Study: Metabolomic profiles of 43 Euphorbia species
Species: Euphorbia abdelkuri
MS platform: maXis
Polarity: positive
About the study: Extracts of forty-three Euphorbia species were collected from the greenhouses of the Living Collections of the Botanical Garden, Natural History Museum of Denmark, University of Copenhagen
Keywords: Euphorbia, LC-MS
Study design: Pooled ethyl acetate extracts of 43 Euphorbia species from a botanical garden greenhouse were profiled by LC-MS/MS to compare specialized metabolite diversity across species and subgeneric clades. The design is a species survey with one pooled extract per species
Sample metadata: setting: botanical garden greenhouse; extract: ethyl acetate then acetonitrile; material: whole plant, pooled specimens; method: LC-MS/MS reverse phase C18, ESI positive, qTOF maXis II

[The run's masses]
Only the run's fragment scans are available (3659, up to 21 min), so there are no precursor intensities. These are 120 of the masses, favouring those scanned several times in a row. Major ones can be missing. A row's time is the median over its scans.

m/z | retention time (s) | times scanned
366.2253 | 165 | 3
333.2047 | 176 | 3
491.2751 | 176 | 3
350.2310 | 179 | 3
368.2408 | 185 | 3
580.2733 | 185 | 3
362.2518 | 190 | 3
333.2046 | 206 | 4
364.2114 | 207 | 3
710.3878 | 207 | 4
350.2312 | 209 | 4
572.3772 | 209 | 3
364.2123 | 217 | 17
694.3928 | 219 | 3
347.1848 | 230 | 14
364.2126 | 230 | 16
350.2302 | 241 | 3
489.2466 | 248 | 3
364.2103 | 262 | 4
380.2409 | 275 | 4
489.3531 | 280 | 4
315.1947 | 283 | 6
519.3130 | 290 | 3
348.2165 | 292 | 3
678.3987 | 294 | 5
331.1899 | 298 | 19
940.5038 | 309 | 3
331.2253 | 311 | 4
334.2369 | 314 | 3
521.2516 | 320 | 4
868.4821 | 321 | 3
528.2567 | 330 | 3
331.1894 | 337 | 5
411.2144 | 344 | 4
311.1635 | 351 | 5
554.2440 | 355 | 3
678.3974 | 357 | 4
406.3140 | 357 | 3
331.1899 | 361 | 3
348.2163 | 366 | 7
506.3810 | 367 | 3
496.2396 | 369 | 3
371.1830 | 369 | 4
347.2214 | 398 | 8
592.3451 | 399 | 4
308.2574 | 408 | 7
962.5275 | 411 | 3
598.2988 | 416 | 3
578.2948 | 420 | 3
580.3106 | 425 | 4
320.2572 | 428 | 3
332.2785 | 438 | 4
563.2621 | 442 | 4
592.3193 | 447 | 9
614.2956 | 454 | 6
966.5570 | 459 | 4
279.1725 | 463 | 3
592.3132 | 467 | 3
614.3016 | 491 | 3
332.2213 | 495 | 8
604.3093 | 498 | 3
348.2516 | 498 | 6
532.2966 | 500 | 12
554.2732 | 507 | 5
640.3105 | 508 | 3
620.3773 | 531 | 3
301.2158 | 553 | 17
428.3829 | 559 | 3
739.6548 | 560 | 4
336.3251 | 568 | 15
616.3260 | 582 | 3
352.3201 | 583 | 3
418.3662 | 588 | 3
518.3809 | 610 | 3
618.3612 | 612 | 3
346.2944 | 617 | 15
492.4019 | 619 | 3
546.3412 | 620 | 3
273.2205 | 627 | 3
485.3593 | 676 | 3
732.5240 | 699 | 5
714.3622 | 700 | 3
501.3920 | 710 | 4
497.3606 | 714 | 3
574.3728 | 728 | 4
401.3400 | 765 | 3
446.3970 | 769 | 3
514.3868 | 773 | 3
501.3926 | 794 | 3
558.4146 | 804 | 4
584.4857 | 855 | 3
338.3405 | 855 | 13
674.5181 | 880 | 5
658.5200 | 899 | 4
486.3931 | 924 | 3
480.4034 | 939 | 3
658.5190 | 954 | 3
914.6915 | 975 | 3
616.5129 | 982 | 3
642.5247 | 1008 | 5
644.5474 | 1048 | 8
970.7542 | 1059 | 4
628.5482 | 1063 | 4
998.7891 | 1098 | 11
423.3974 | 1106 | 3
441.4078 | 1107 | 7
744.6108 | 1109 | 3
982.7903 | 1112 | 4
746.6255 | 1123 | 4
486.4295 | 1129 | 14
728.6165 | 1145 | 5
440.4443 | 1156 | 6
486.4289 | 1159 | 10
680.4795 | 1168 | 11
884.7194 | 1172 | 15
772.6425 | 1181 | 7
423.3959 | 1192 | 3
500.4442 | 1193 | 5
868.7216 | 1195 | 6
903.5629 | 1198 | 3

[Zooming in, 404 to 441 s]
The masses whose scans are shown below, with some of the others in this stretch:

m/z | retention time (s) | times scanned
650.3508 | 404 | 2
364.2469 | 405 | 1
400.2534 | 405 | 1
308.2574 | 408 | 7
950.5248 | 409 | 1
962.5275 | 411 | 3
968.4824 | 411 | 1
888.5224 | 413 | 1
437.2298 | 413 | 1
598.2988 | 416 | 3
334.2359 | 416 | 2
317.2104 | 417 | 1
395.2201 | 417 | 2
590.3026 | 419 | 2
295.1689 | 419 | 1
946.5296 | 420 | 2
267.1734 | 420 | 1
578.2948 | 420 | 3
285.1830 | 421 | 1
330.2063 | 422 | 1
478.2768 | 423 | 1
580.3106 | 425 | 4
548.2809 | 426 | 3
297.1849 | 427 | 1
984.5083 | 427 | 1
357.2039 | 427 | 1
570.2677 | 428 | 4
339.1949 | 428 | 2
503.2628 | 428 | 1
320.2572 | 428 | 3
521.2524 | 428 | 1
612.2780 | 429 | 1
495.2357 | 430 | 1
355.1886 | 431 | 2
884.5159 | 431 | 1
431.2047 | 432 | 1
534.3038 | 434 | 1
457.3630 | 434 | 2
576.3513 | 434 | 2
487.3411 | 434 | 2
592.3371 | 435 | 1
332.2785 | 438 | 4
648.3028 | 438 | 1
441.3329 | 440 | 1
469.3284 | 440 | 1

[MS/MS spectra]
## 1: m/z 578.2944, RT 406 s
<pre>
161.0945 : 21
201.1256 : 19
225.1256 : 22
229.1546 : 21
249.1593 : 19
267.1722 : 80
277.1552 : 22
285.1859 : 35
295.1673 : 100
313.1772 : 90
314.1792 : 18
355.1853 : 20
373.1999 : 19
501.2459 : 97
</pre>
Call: C30H44NO10+; most likely C30H40O10 as [M+NH4]+. No structure assigned. Estimated probability 0.96. Likely class: Prenol lipids.
Assigned peaks: 161.0945 = C11H13O+; 201.1256 = C14H17O+; 225.1256 = C16H17O+; 267.1722 = C19H23O+; 295.1673 = C20H23O2+; 313.1772 = C20H25O3+; 373.1999 = C22H29O5+; 501.2459 = C28H37O8+ (loss of C2H7NO2)

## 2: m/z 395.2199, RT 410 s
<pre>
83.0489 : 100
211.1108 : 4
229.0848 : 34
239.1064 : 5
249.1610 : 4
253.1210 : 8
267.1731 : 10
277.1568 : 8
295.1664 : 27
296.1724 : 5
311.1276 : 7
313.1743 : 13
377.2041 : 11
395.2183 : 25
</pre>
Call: Composition C25H31O4+; not identified further. Estimated probability 1.00.
Assigned peaks: 83.0489 = C5H7O+; 229.0848 = C14H13O3+; 249.1610 = C19H21+; 253.1210 = C17H17O2+; 267.1731 = C19H23O+; 277.1568 = C20H21O+; 295.1664 = C20H23O2+; 395.2183 = C25H31O4+ (precursor)

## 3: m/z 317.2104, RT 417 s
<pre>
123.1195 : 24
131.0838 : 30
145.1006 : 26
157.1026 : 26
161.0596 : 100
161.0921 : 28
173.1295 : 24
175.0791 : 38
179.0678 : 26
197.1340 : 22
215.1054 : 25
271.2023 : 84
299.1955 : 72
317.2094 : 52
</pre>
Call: Probably not a sample metabolite as such: calcium adduct ion, CaC17H34ONa+. Estimated probability 0.57.

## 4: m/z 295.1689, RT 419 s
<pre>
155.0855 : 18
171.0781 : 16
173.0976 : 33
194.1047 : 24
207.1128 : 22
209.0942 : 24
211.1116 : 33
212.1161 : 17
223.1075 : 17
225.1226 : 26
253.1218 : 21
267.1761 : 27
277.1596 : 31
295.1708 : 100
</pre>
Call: Precursor loses C3H6 to 253.1218. No confident formula. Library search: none.

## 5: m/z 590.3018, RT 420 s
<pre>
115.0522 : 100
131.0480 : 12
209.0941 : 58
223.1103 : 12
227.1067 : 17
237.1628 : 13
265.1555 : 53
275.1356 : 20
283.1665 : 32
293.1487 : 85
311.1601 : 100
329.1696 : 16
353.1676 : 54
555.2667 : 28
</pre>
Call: No confident formula. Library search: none.

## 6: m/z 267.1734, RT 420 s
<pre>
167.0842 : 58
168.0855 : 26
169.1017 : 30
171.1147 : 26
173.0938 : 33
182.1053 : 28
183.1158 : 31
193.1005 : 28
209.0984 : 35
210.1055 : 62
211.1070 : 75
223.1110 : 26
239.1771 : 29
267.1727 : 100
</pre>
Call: Ion formula probably C19H23O+. Much of the strong signal is not assigned to this ion.

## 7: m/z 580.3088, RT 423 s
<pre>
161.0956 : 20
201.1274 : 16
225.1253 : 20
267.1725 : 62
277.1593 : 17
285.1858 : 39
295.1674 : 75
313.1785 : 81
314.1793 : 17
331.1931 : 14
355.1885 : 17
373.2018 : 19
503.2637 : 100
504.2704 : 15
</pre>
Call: C30H46NO10+; most likely C30H42O10 as [M+NH4]+. No structure assigned. Estimated probability 0.99. Likely class: Prenol lipids.
Assigned peaks: 161.0956 = C11H13O+; 225.1253 = C16H17O+; 267.1725 = C19H23O+; 295.1674 = C20H23O2+; 313.1785 = C20H25O3+; 355.1885 = C22H27O4+; 504.2704 = C28H40O8+•

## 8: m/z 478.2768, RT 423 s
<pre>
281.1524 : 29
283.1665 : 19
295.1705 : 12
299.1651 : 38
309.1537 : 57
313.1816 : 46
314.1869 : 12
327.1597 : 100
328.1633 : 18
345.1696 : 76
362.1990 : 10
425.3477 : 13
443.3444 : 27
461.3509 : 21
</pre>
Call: Composition C26H40NO7+; not identified further.

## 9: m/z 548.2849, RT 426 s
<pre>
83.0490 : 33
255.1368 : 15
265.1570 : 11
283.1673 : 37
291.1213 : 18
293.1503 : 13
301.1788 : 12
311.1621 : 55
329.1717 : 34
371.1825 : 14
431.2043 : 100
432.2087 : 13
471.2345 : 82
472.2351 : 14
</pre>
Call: C29H42NO9+; most likely C29H38O9 as [M+NH4]+. No structure assigned. Estimated probability 0.98.
Possible structures for C29H38O9 [M+NH4]+ (probability): CC=C(C)C(=O)OC1C(OC(C)=O)C(C)=CC23OC2(CC(C)C3=O)C(=O)C(C)C(OC(C)=O)C2C1C2(C)C, p=0.14; something else, p=0.86
Assigned peaks: 83.0490 = C5H7O+; 255.1368 = C17H19O2+; 265.1570 = C19H21O+; 283.1673 = C19H23O2+; 291.1213 = C16H19O5+; 293.1503 = C20H21O2+; 301.1788 = C19H25O3+; 311.1621 = C20H23O3+; 329.1717 = C20H25O4+; 371.1825 = C22H27O5+; 431.2043 = C24H31O7+; 471.2345 = C27H35O7+ (loss of C2H7NO2)

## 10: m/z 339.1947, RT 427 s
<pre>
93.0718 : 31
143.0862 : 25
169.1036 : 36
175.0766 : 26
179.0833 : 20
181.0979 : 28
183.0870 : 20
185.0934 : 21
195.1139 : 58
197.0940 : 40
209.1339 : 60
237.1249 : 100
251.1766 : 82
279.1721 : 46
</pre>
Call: Ion formula probably C22H27O3+.

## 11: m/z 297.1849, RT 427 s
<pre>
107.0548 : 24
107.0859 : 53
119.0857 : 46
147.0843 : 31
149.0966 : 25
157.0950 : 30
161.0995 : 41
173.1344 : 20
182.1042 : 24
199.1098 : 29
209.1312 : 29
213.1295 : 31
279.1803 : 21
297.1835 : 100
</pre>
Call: Ion formula probably C20H25O2+.

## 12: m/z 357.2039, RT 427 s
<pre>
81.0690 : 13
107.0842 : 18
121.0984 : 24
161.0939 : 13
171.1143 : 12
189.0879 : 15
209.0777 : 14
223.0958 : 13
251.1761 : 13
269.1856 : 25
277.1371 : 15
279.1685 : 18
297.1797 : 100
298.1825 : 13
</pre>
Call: Composition C22H29O4+; not identified further. Much of the strong signal is not assigned to this ion.

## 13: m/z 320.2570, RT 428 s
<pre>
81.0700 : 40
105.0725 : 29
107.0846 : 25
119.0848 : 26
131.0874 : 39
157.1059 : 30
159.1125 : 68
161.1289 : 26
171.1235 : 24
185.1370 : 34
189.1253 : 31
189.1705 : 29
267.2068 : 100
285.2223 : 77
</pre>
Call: Composition C20H34NO2+; not identified further. Much of the strong signal is not assigned to this ion.

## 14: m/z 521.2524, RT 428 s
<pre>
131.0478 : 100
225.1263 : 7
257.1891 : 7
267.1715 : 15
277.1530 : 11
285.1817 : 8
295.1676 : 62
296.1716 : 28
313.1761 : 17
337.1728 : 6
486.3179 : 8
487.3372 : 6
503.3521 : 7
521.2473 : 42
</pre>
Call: No confident formula. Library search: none.

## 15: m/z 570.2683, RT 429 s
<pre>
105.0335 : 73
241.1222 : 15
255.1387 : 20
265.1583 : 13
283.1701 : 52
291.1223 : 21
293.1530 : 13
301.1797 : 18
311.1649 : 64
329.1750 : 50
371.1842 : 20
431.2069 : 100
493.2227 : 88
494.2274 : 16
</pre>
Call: Composition C31H40NO9+; not identified further. Estimated probability 1.00. Likely class: Prenol lipids.
Assigned peaks: 105.0335 = C7H5O+; 291.1223 = C19H17NO2+•; 293.1530 = C20H21O2+; 301.1797 = C22H23N+•; 311.1649 = C23H21N+•; 329.1750 = C23H23NO+•; 371.1842 = C22H27O5+; 431.2069 = C27H29NO4+•

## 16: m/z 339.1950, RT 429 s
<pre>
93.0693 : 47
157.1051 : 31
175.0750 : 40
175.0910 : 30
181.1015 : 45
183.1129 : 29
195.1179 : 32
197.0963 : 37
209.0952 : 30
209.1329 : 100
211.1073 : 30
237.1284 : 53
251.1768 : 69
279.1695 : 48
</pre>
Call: Ion formula probably C22H27O3+. Another ion of the same compound would help confirm this.

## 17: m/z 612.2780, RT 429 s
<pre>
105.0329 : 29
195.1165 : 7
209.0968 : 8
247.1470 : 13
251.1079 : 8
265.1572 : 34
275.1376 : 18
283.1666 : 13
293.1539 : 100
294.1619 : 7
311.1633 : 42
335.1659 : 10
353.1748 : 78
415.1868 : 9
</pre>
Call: Composition C33H42NO10+; not identified further. Estimated probability 1.00.
Assigned peaks: 105.0329 = C7H5O+; 195.1165 = C15H15+; 247.1470 = C19H19+; 265.1572 = C19H21O+; 283.1666 = C19H23O2+; 311.1633 = C20H23O3+; 335.1659 = C25H21N+•; 353.1748 = C25H23NO+•; 415.1868 = C27H27O4+

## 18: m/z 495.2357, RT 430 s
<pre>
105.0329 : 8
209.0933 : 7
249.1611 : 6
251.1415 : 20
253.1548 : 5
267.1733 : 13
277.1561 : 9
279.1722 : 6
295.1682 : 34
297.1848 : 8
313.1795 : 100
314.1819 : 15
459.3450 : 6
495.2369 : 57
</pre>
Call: Ion formula probably C29H35O7+. May be an in-source fragment.

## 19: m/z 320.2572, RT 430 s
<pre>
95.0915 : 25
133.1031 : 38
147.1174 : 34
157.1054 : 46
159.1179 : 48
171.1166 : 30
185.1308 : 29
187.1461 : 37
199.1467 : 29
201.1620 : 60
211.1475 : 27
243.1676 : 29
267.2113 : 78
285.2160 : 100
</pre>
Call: C20H34NO2+; most likely C20H30O2 as [M+NH4]+. No structure assigned.

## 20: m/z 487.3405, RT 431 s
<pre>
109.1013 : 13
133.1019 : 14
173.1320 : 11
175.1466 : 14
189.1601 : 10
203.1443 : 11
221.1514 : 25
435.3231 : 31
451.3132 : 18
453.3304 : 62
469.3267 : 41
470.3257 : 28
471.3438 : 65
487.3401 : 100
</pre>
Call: Composition C30H47O5+; not identified further. A better scan would help confirm this.

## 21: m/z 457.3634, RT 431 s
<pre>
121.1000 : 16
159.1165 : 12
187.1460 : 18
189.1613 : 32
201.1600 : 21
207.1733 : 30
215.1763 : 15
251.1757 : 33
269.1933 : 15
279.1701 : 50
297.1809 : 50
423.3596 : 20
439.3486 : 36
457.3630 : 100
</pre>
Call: Small ions: 159.1165 C12H15+. No confident formula. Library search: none.

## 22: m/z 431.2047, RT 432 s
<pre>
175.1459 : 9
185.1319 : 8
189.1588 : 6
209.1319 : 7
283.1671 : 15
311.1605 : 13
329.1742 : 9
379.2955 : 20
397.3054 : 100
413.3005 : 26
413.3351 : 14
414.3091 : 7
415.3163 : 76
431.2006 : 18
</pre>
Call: Ion formula probably C24H31O7+. May be an in-source fragment. Much of the strong signal is not assigned to this ion.

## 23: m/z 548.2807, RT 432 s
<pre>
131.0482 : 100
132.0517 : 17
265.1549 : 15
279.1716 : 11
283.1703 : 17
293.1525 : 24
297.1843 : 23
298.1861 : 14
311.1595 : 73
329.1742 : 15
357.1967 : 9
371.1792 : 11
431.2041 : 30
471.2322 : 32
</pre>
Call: Ion formula probably C29H42NO9+. A better scan would help confirm this.

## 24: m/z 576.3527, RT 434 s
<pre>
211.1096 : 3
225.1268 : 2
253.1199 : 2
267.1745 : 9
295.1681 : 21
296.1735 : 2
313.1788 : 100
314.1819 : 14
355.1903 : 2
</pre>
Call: C32H50NO8+; most likely C32H46O8 as [M+NH4]+. No structure assigned. Estimated probability 0.92. Likely class: Prenol lipids.
Assigned peaks: 295.1681 = C20H23O2+; 313.1788 = C20H25O3+

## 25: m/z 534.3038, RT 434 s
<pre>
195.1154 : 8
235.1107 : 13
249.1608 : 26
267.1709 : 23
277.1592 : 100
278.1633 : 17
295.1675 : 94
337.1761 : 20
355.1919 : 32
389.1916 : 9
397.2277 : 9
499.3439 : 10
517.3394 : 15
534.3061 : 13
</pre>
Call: Ion formula probably C29H44NO8+.

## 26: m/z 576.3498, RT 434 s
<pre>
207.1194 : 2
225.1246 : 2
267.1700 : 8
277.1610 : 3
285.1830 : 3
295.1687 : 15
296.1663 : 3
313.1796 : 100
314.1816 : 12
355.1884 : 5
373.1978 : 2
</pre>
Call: Composition C32H50NO8+; not identified further. Estimated probability 0.96. Likely class: Prenol lipids.
Assigned peaks: 295.1687 = C20H23O2+; 313.1796 = C23H23N+•; 355.1884 = C22H27O4+

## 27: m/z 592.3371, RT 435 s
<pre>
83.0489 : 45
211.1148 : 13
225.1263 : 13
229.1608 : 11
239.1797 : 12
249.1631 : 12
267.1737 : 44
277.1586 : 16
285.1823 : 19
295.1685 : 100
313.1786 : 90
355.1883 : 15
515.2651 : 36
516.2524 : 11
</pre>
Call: Small ions: 83.0489 C5H7O+. No confident formula. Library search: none.

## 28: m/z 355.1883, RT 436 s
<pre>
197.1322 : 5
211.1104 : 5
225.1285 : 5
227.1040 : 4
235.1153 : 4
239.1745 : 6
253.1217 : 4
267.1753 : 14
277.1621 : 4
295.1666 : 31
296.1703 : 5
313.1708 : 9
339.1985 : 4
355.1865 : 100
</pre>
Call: Ion formula probably C22H27O4+. May be an in-source fragment.

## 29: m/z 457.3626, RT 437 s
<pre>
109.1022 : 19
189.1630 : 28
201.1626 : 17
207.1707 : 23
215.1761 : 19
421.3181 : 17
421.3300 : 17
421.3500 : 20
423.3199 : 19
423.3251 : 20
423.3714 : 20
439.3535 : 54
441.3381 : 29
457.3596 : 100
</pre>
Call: No confident formula. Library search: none.

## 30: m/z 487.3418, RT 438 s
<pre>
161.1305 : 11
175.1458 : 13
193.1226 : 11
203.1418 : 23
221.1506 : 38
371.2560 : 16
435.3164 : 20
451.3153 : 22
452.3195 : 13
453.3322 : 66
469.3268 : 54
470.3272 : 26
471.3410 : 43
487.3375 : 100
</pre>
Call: Composition C30H47O5+; not identified further. A better scan would help confirm this.

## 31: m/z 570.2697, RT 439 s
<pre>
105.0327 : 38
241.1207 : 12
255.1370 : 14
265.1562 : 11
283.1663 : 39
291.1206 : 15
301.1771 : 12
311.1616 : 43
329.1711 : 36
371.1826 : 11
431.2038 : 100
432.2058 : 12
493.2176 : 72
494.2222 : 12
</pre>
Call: C31H40NO9+; most likely C31H36O9 as [M+NH4]+. No structure assigned. Estimated probability 1.00. Likely class: Prenol lipids.
Assigned peaks: 105.0327 = C7H5O+; 241.1207 = C16H17O2+; 255.1370 = C17H19O2+; 265.1562 = C19H21O+; 283.1663 = C19H23O2+; 291.1206 = C16H19O5+; 301.1771 = C19H25O3+; 311.1616 = C20H23O3+; 329.1711 = C20H25O4+; 371.1826 = C22H27O5+; 431.2038 = C24H31O7+; 493.2176 = C29H33O7+ (loss of C2H7NO2)

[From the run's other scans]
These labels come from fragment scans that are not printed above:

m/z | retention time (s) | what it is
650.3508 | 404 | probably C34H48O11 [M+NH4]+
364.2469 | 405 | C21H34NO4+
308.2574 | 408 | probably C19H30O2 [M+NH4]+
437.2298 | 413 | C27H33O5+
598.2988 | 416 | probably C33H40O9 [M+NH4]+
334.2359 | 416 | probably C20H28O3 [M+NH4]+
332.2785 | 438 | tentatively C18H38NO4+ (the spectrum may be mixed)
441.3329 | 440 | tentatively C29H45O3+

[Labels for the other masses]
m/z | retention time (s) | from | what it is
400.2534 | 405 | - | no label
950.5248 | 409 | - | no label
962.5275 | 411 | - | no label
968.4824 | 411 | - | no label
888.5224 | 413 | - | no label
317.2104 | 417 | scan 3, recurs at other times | probably a calcium adduct ion (perhaps background, or a peak's tail)
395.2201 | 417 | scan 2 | C25H31O4+
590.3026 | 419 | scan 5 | no label
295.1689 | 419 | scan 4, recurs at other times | no label (perhaps background, or a peak's tail)
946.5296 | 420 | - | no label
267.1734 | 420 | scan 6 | tentatively C19H23O+ (the spectrum may be mixed)
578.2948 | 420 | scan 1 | probably C30H40O10 [M+NH4]+
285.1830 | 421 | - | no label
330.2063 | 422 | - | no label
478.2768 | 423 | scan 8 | probably C26H40NO7+
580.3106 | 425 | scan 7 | probably C30H42O10 [M+NH4]+
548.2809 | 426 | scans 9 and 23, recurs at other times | probably C29H38O9 [M+NH4]+ (perhaps background, or a peak's tail)
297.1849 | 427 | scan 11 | tentatively C20H25O2+
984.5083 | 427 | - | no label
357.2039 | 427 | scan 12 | probably C22H29O4+ (the spectrum may be mixed)
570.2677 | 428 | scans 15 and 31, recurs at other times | probably C31H36O9 [M+NH4]+ (perhaps background, or a peak's tail)
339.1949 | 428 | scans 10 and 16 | tentatively C22H27O3+
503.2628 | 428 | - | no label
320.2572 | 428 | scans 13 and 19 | probably C20H30O2 [M+NH4]+
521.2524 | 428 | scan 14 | no label
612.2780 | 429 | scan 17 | C33H42NO10+
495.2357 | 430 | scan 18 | tentatively C29H35O7+
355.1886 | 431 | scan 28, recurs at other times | tentatively C22H27O4+ (perhaps background, or a peak's tail)
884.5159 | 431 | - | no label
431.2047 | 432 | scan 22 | tentatively C24H31O7+ (the spectrum may be mixed)
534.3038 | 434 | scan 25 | tentatively C29H44NO8+
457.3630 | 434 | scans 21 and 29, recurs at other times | no label (perhaps background, or a peak's tail)
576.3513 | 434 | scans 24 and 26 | probably C32H46O8 [M+NH4]+
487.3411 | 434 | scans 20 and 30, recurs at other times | probably C30H47O5+ (perhaps background, or a peak's tail)
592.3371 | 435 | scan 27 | no label
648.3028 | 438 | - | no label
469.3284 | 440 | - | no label